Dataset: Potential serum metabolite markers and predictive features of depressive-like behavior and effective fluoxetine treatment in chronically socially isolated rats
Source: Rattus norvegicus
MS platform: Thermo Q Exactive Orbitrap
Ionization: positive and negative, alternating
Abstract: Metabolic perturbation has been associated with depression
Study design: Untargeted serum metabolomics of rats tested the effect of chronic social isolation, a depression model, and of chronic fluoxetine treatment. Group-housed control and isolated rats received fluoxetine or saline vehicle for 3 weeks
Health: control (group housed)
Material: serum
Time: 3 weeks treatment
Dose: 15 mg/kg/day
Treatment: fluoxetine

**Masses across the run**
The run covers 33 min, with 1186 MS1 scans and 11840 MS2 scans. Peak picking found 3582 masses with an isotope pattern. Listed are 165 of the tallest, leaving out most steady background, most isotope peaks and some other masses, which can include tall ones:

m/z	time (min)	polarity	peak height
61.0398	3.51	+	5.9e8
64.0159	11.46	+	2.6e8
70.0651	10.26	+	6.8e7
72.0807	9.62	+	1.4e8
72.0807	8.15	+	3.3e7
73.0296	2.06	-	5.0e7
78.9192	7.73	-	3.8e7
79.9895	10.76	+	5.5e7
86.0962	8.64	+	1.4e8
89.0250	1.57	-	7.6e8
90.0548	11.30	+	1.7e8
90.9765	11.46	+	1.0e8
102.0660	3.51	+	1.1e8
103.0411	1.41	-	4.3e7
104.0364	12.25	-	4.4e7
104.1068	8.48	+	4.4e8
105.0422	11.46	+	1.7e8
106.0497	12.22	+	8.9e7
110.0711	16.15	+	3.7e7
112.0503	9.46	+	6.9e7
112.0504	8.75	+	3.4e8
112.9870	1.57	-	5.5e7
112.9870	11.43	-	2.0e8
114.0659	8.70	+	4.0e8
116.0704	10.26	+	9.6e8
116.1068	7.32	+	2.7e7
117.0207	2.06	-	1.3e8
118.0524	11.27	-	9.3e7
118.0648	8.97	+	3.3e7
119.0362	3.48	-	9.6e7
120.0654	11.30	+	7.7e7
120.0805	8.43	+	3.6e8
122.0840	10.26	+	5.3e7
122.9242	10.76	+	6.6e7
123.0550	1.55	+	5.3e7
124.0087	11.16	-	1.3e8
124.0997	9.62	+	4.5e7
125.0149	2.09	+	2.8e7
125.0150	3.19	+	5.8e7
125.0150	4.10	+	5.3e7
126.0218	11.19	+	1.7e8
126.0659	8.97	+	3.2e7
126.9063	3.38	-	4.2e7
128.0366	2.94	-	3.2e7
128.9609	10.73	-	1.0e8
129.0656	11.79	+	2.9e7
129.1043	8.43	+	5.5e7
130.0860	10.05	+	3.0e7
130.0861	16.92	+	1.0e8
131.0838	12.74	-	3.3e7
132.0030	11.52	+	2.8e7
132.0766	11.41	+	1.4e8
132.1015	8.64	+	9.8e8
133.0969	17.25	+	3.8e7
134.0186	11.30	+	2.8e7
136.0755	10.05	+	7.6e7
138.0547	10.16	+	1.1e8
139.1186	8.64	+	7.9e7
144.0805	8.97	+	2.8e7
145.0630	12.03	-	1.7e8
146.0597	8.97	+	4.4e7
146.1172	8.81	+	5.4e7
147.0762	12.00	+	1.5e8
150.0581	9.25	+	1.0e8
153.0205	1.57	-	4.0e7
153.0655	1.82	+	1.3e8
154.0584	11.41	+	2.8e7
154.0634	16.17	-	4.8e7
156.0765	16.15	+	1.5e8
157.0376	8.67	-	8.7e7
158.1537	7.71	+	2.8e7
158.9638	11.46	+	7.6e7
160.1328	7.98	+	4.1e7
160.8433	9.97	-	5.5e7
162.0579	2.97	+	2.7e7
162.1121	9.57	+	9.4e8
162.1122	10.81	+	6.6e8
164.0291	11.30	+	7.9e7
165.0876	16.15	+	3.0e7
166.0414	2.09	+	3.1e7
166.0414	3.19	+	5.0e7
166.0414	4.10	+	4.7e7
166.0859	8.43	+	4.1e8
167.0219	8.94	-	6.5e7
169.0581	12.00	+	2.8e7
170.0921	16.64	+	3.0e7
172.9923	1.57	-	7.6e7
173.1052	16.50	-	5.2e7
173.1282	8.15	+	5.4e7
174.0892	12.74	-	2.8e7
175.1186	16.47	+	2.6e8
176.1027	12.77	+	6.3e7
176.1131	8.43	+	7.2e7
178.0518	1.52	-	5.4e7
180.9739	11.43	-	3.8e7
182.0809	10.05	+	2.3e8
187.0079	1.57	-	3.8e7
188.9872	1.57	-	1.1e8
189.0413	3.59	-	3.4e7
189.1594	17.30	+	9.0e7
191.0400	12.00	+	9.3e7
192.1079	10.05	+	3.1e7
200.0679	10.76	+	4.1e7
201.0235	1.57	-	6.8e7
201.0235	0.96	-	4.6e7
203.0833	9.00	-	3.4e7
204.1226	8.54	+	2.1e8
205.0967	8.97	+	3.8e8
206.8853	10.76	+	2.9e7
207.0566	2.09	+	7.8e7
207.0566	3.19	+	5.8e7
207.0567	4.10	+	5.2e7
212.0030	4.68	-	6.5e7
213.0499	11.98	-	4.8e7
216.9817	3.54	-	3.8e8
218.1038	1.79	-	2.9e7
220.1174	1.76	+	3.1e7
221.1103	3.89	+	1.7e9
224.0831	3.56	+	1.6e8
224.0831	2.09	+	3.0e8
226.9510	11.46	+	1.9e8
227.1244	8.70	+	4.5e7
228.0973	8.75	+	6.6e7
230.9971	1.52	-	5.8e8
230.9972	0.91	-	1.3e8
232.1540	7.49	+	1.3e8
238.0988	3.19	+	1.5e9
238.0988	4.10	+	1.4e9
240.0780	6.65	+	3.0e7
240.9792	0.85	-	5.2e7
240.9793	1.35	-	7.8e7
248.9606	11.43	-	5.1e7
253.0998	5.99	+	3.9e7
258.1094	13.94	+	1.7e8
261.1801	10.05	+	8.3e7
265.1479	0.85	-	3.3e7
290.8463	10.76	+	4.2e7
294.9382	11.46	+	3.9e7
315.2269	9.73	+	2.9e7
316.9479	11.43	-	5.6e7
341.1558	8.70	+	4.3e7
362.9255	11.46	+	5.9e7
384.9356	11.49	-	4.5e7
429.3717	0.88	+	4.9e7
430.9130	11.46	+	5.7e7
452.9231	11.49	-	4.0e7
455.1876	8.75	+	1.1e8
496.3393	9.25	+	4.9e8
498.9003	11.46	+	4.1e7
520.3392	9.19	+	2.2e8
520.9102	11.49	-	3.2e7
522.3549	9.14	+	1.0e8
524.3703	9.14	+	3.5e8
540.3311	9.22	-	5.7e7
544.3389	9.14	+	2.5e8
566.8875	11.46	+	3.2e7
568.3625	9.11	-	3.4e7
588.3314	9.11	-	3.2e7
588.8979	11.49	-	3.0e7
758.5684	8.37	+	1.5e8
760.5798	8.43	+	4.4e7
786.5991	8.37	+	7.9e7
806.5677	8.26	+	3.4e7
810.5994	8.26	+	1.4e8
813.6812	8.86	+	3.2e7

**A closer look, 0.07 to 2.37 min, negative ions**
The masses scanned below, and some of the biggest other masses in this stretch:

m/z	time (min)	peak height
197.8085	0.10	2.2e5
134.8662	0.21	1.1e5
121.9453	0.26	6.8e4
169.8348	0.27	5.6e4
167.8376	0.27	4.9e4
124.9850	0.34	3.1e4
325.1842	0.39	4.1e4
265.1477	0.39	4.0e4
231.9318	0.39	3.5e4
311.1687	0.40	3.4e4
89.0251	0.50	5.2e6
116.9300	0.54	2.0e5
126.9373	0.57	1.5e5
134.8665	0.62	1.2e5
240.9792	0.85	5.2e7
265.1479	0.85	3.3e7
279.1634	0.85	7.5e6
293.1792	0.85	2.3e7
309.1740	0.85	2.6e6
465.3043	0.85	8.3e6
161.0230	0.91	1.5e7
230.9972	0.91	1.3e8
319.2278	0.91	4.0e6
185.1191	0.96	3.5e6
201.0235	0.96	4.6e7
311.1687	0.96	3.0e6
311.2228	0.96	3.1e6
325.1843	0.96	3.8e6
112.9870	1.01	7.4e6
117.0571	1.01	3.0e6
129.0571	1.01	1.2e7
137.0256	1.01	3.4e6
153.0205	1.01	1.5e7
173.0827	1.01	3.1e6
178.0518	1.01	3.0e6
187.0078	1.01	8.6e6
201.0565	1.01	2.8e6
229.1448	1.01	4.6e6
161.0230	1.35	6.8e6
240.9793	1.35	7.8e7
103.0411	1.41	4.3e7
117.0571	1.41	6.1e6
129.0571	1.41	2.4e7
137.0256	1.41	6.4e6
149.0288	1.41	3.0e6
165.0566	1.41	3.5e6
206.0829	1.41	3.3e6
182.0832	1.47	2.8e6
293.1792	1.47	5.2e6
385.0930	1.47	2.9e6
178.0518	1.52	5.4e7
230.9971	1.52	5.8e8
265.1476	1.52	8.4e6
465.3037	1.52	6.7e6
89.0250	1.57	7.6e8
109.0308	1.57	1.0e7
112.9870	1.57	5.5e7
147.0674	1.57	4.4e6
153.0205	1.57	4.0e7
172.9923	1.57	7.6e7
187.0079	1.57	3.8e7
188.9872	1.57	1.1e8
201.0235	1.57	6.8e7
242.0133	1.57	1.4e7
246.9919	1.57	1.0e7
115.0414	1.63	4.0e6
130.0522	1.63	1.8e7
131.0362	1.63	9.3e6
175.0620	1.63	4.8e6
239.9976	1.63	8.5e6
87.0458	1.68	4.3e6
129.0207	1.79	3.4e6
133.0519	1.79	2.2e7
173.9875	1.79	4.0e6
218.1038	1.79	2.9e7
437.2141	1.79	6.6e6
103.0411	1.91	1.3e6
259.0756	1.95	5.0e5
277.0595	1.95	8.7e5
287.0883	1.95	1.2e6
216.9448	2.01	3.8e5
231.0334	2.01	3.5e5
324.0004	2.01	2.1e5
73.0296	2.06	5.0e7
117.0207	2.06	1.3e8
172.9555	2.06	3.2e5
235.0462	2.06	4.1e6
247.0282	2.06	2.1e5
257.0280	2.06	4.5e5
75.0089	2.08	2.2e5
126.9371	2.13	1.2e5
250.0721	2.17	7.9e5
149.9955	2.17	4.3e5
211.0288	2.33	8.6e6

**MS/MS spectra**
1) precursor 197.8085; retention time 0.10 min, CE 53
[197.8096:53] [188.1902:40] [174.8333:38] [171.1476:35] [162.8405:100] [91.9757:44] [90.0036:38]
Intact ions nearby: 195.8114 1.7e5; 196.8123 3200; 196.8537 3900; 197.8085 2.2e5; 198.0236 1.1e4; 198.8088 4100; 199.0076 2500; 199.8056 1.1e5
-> Likely inorganic or metal-containing ion. This scan alone may not settle the call.

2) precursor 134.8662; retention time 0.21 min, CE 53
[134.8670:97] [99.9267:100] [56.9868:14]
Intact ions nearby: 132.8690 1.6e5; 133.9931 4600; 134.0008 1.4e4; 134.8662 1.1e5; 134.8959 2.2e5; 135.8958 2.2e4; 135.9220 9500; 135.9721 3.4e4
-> Likely inorganic or metal-containing ion. This scan alone may not settle the call. The spectrum may be mixed.

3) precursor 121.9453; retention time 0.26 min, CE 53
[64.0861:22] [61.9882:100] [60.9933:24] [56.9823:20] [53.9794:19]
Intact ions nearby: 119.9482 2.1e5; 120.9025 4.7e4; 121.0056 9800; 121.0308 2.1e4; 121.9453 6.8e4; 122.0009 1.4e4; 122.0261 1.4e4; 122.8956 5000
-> Likely inorganic or metal-containing ion.

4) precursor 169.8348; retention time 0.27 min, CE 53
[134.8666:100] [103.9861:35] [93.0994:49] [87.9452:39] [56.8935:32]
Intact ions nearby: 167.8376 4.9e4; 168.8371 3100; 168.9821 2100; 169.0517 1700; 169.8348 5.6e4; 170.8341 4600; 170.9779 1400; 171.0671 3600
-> Likely inorganic or metal-containing ion.

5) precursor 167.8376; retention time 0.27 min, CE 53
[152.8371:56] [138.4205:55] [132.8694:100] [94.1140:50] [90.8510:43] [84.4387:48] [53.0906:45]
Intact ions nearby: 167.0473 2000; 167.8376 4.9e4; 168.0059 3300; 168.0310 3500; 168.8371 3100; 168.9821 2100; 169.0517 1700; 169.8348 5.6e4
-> Likely inorganic or metal-containing ion. This scan alone may not settle the call.

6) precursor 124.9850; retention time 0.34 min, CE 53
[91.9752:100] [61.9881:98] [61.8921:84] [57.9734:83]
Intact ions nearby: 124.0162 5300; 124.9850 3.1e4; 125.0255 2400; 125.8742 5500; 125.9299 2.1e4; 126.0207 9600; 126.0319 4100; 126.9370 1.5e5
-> Likely inorganic or metal-containing ion.

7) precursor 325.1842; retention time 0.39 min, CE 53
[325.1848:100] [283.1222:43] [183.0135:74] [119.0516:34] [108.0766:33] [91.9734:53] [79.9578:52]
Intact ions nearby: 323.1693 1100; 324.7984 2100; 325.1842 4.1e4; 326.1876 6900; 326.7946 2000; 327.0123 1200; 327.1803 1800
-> Likely formula C18H30O3S ([M-H]-, ion C18H29O3S-). This scan alone may not settle the call.
Peaks:
- 325.1848 = C18H29O3S- precursor
- 183.0135 = C8H7O3S-
Structure candidates for C18H30O3S [M-H]-, most likely first:
- 4-dodecan-3-ylbenzenesulfonic acid, CCCCCCCCCC(CC)c1ccc(S(=O)(=O)O)cc1: 22%
- 4-dodecan-5-ylbenzenesulfonic acid, CCCCCCCC(CCCC)c1ccc(S(=O)(=O)O)cc1: 12%
- Dodecylbenzenesulfonic acid, CCCCCCCCCCCCc1ccc(S(=O)(=O)O)cc1: 10%
- 4-dodecan-4-ylbenzenesulfonic acid, CCCCCCCCC(CCC)c1ccc(S(=O)(=O)O)cc1: 4%
- 4-dodecan-6-ylbenzenesulfonic acid, CCCCCCC(CCCCC)c1ccc(S(=O)(=O)O)cc1: 4%
- something else: 48%

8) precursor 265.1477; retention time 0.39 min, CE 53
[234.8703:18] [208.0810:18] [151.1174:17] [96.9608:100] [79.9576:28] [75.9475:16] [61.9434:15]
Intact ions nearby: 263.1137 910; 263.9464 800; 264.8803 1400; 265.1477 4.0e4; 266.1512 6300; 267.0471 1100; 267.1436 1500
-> Likely formula C12H26O4S ([M-H]-, ion C12H25O4S-). Likely class: Organic sulfuric acids and derivatives.
Peaks:
- 96.9608 = HO4S-

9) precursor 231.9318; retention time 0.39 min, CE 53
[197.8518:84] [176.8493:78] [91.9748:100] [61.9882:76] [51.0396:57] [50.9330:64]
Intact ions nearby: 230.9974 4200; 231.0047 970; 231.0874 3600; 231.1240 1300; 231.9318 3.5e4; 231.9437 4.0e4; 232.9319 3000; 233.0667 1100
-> Likely inorganic or metal-containing ion. The spectrum may be mixed.

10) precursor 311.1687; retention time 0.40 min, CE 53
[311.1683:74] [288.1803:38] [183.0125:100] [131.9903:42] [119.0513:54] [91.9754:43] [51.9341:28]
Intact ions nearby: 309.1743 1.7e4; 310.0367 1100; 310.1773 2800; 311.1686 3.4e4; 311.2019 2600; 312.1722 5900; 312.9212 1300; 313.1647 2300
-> Likely formula C17H28O3S ([M-H]-, ion C17H27O3S-). This scan alone may not settle the call.
Peaks:
- 311.1683 = C17H27O3S- precursor
- 183.0125 = C8H7O3S-
- 119.0513 = C8H7O-
Structure candidates for C17H28O3S [M-H]-, most likely first:
- 4-undecan-3-ylbenzenesulfonic acid, CCCCCCCCC(CC)c1ccc(S(=O)(=O)O)cc1: 28%
- C11-LAS, CCCCCCC(CCCC)c1ccc(S(=O)(=O)O)cc1: 5%
- 4-undecan-6-ylbenzenesulfonic acid, CCCCCC(CCCCC)c1ccc(S(=O)(=O)O)cc1: 3%
- something else: 64%

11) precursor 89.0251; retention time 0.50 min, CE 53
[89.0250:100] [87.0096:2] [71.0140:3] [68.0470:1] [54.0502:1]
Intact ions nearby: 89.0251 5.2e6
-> Likely formula C3H6O3 ([M-H]-, ion C3H5O3-).

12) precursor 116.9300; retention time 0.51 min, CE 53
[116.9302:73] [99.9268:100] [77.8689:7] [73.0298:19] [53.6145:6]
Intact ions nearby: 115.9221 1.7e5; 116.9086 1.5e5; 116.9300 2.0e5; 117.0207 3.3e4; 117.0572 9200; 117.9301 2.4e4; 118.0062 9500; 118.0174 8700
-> Likely inorganic or metal-containing ion. This scan alone may not settle the call. The spectrum may be mixed.

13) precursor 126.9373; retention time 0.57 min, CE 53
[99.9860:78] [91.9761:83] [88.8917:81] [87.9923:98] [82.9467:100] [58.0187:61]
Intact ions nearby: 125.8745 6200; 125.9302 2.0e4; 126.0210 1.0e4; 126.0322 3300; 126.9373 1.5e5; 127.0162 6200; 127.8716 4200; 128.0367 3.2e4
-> Likely inorganic or metal-containing ion.

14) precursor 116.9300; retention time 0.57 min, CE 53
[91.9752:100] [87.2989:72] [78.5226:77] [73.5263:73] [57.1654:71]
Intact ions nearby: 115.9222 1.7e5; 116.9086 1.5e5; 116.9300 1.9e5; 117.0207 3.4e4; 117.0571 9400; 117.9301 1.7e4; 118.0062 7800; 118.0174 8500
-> Likely inorganic or metal-containing ion. This scan alone may not settle the call. The spectrum may be mixed.

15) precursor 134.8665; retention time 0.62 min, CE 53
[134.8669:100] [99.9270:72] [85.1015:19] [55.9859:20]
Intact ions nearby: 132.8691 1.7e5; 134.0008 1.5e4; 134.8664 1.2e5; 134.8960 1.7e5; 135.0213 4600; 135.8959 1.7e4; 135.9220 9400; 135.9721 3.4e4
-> Likely inorganic or metal-containing ion. The spectrum may be mixed.

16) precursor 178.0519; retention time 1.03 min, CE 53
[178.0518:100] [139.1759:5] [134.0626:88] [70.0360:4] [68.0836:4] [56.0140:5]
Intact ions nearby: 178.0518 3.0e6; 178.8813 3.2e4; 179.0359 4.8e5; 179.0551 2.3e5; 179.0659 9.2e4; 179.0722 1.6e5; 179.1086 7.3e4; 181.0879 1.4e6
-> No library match. No formula scored well. Losses from the precursor: CO2 to 134.0626.

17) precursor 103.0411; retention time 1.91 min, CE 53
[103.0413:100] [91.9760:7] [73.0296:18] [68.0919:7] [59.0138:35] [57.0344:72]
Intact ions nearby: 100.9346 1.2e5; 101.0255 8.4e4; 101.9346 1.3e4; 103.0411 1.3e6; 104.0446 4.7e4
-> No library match. No formula scored well.

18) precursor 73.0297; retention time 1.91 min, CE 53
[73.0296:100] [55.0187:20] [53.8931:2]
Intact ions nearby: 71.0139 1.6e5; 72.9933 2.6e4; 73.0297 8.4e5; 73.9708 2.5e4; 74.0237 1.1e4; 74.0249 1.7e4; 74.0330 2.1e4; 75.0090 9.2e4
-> Best ion formula, uncertain: C3H5O2-.
Peaks:
- 73.0296 = C3H5O2- precursor
- 55.0187 = C3H3O- (loss of H2O)
Structure candidates for C3H6O2 [M-H]-, most likely first:
- propionate, CCC(=O)O: 20%
- Hydroxyacetone, CC(=O)CO: 8%
- something else: 72%

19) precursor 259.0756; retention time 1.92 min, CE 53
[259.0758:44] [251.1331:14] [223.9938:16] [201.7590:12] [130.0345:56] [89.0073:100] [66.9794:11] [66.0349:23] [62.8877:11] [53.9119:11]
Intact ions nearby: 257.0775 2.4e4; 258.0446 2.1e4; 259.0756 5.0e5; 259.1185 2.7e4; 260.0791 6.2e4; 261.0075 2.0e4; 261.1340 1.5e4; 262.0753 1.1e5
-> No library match. No formula scored well. Losses from the precursor: C5H7NO3 to 130.0345.

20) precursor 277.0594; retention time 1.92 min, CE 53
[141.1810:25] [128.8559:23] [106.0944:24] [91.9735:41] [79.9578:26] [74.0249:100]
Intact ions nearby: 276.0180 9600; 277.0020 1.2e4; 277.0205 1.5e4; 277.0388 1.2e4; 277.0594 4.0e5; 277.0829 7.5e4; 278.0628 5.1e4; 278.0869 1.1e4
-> Best ion formula, uncertain: C7H17O9S-. This scan alone may not settle the call. Much of the strong signal is not assigned to this ion.

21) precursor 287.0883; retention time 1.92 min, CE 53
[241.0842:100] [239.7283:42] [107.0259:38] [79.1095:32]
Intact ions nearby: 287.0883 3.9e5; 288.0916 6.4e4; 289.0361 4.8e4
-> Best ion formula, uncertain: C11H15N2O7-.
Peaks:
- 241.0842 = C10H13N2O5- (loss of CH2O2)
- 107.0259 = C5H3N2O-

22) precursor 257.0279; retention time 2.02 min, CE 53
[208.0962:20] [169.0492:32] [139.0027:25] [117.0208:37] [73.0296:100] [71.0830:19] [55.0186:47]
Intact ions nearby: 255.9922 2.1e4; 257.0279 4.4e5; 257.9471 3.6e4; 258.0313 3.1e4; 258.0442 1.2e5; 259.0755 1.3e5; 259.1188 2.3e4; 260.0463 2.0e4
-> Composition C8H10NaO8-; not identified further. This ion alone may not settle the call.
Peaks:
- 169.0492 = C6H10NaO4- (loss of C2O4)
- 139.0027 = C4H4NaO4-
- 73.0296 = C3H5O2-
- 55.0186 = C3H3O-

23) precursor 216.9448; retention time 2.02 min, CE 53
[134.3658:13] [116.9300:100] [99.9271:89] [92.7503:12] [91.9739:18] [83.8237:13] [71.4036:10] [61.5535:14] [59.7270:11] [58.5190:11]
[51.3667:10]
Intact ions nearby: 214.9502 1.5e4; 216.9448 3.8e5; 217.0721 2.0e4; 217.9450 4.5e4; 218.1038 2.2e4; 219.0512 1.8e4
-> Likely inorganic or metal-containing ion.

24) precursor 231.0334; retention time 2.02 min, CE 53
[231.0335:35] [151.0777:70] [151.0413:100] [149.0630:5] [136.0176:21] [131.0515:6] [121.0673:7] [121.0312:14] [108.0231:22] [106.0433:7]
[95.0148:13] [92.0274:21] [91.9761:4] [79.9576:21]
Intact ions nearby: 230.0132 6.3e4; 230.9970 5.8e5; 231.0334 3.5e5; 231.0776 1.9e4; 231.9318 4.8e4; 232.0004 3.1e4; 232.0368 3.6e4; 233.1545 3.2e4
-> Best ion formula, uncertain: C9H11O5S-. The spectrum may be mixed.
Peaks:
- 231.0335 = C9H11O5S- precursor
- 151.0777 = C9H11O2- (loss of SO3)
- 151.0413 = C8H7O3- (loss of CH4O2S)
- 136.0176 = C7H4O3-•
- 131.0515 = C9H7O-
- 95.0148 = C5H3O2-
- 92.0274 = C6H4O-•

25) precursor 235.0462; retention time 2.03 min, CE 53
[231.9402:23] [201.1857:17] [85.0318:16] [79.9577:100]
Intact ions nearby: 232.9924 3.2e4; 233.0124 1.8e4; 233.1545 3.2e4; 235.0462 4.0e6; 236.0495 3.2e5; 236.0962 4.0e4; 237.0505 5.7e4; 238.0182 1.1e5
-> Likely inorganic or metal-containing ion.

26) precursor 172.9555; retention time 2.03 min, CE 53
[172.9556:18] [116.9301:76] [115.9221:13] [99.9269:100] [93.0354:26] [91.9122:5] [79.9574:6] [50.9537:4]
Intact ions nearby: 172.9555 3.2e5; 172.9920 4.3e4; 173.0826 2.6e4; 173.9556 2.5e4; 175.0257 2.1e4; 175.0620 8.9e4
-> Likely inorganic or metal-containing ion.

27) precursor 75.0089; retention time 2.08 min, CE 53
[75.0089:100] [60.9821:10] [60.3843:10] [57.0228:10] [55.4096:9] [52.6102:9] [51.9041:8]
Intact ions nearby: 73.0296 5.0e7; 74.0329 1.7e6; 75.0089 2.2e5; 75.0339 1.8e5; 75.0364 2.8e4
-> Composition C2H3O3-; not identified further. This scan alone may not settle the call.

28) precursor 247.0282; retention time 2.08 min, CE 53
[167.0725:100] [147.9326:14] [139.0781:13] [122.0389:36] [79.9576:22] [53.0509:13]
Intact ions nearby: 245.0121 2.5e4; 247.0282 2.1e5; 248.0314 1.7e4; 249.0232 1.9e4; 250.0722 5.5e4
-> Composition C9H11O6S-; not identified further. Likely class: Organic sulfuric acids and derivatives.
Peaks:
- 167.0725 = C9H11O3- (loss of SO3)

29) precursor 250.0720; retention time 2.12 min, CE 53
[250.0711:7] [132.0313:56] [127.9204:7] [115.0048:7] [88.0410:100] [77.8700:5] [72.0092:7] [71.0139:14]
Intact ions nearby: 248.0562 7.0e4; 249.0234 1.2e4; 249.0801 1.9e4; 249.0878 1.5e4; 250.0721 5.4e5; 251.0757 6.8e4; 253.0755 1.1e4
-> Likely Phenylacetylaspartic acid, O=C(O)CC(NC(=O)Cc1ccccc1)C(=O)O (C12H13NO5, [M-H]-). Likely class: Carboxylic acids and derivatives.
Peaks:
- 250.0711 = C12H12NO5- precursor
- 132.0313 = C4H6NO4- from *NC(CC(=O)O)C(=O)O
- 115.0048 = C4H3O4- from *C(CC(=O)O)C(=O)O
- 88.0410 = C3H6NO2-
- 72.0092 = C2H2NO2-
- 71.0139 = C3H3O2-
Structure candidates for C12H13NO5 [M-H]-, most likely first:
- Phenylacetylaspartic acid, O=C(O)CC(NC(=O)Cc1ccccc1)C(=O)O: 83%
- something else: 17%

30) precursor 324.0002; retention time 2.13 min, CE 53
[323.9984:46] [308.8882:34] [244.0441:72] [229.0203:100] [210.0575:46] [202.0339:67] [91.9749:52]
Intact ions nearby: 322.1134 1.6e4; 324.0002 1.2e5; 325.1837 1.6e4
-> Best ion formula, uncertain: C13H10NO5S2-.
Peaks:
- 323.9984 = C13H10NO5S2- precursor
- 244.0441 = C13H10NO2S- (loss of SO3)
- 229.0203 = C12H7NO2S-•
- 210.0575 = C13H8NO2-
- 202.0339 = C11H8NOS-

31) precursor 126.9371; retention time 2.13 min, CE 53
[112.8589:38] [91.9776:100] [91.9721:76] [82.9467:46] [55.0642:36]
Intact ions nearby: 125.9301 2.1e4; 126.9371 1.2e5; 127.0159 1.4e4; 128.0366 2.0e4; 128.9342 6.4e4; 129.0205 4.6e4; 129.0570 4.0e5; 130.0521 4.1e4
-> Likely inorganic or metal-containing ion.

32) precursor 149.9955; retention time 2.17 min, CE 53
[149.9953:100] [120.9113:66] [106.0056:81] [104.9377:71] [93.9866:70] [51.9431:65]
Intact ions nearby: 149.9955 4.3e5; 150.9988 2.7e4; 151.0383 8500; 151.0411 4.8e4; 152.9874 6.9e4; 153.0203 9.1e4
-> Likely inorganic or metal-containing ion.

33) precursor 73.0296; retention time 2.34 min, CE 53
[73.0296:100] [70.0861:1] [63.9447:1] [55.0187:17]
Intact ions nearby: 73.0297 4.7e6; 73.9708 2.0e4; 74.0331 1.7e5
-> Likely formula C3H6O2 ([M-H]-, ion C3H5O2-).
Peaks:
- 73.0296 = C3H5O2- precursor
- 55.0187 = C3H3O- (loss of H2O)
Structure candidates for C3H6O2 [M-H]-, most likely first:
- propionate, CCC(=O)O: 41%
- Hydroxyacetone, CC(=O)CO: 9%
- Lactaldehyde, CC(O)C=O: 5%
- something else: 45%

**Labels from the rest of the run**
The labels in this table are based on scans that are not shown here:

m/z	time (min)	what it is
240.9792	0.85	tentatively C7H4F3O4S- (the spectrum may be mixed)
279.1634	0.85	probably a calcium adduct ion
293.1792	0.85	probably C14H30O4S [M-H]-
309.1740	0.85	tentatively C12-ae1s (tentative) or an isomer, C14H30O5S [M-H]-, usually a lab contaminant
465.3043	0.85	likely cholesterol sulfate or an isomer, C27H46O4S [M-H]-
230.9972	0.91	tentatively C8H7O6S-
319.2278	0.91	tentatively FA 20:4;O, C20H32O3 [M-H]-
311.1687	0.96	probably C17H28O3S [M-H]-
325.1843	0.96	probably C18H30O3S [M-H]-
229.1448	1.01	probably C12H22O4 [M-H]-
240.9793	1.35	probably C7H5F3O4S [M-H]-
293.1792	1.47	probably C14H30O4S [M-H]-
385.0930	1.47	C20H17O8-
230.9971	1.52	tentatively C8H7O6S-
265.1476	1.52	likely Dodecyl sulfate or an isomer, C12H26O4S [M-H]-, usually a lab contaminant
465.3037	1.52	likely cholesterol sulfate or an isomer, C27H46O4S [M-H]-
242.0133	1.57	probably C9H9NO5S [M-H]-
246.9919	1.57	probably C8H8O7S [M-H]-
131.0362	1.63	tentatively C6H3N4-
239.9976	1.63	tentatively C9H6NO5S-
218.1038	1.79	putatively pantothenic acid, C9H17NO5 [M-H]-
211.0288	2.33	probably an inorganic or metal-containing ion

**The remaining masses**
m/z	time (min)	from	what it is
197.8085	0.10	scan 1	probably an inorganic or metal-containing ion
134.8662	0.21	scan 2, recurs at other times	probably an inorganic or metal-containing ion (perhaps background, or a peak's tail)
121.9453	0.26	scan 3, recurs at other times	probably an inorganic or metal-containing ion (perhaps background, or a peak's tail)
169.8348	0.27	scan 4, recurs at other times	probably an inorganic or metal-containing ion (perhaps background, or a peak's tail)
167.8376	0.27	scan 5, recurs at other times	probably an inorganic or metal-containing ion (perhaps background, or a peak's tail)
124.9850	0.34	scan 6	probably an inorganic or metal-containing ion
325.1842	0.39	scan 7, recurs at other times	probably C18H30O3S [M-H]- (perhaps background, or a peak's tail)
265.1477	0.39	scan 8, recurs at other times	probably C12H26O4S [M-H]- (perhaps background, or a peak's tail)
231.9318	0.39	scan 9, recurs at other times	probably an inorganic or metal-containing ion (perhaps background, or a peak's tail)
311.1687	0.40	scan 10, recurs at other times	probably C17H28O3S [M-H]- (perhaps background, or a peak's tail)
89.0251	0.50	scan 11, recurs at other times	probably C3H6O3 [M-H]- (perhaps background, or a peak's tail)
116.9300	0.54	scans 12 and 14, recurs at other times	probably an inorganic or metal-containing ion (perhaps background, or a peak's tail)
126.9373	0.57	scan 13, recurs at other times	probably an inorganic or metal-containing ion (perhaps background, or a peak's tail)
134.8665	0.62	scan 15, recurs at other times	probably an inorganic or metal-containing ion (perhaps background, or a peak's tail)
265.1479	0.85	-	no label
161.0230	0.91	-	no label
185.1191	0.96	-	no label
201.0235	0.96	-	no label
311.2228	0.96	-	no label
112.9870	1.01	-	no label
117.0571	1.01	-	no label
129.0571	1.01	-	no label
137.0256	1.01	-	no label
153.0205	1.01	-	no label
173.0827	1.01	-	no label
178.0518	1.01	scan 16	no label
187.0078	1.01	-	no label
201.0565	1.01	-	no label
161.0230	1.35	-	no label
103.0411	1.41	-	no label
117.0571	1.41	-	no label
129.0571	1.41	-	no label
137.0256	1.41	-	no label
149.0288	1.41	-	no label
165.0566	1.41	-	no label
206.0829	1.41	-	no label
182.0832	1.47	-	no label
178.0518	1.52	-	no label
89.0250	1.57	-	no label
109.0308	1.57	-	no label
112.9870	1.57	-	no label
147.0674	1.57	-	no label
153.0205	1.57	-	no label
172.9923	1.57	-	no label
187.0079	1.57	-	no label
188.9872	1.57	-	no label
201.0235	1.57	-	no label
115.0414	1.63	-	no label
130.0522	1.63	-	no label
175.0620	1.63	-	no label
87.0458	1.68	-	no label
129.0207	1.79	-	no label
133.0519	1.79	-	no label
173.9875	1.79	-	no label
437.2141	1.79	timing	probably [2M-H]- of the molecule that gives 218.1038 (putatively pantothenic acid)
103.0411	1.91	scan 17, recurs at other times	no label (perhaps background, or a peak's tail)
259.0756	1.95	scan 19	no label
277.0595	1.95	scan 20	tentatively C7H17O9S- (the spectrum may be mixed)
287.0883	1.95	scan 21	tentatively C11H15N2O7-
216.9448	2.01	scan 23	probably an inorganic or metal-containing ion
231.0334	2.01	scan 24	tentatively C9H11O5S- (the spectrum may be mixed)
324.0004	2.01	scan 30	tentatively C13H10NO5S2-
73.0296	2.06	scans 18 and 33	probably C3H6O2 [M-H]-
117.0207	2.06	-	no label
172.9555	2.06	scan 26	probably an inorganic or metal-containing ion
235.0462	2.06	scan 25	probably an inorganic or metal-containing ion
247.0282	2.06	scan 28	C9H11O6S-
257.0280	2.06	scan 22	probably C8H10NaO8-
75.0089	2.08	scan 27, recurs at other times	probably C2H3O3- (perhaps background, or a peak's tail)
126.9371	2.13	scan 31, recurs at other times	probably an inorganic or metal-containing ion (perhaps background, or a peak's tail)
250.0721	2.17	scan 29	likely Phenylacetylaspartic acid, C12H13NO5 [M-H]-
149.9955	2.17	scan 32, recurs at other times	probably an inorganic or metal-containing ion (perhaps background, or a peak's tail)

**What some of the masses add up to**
- At 1.79 min, 2 masses probably come from one molecule, putatively pantothenic acid (C9H17NO5): 218.1038 [M-H]- and 437.2141 [2M-H]-.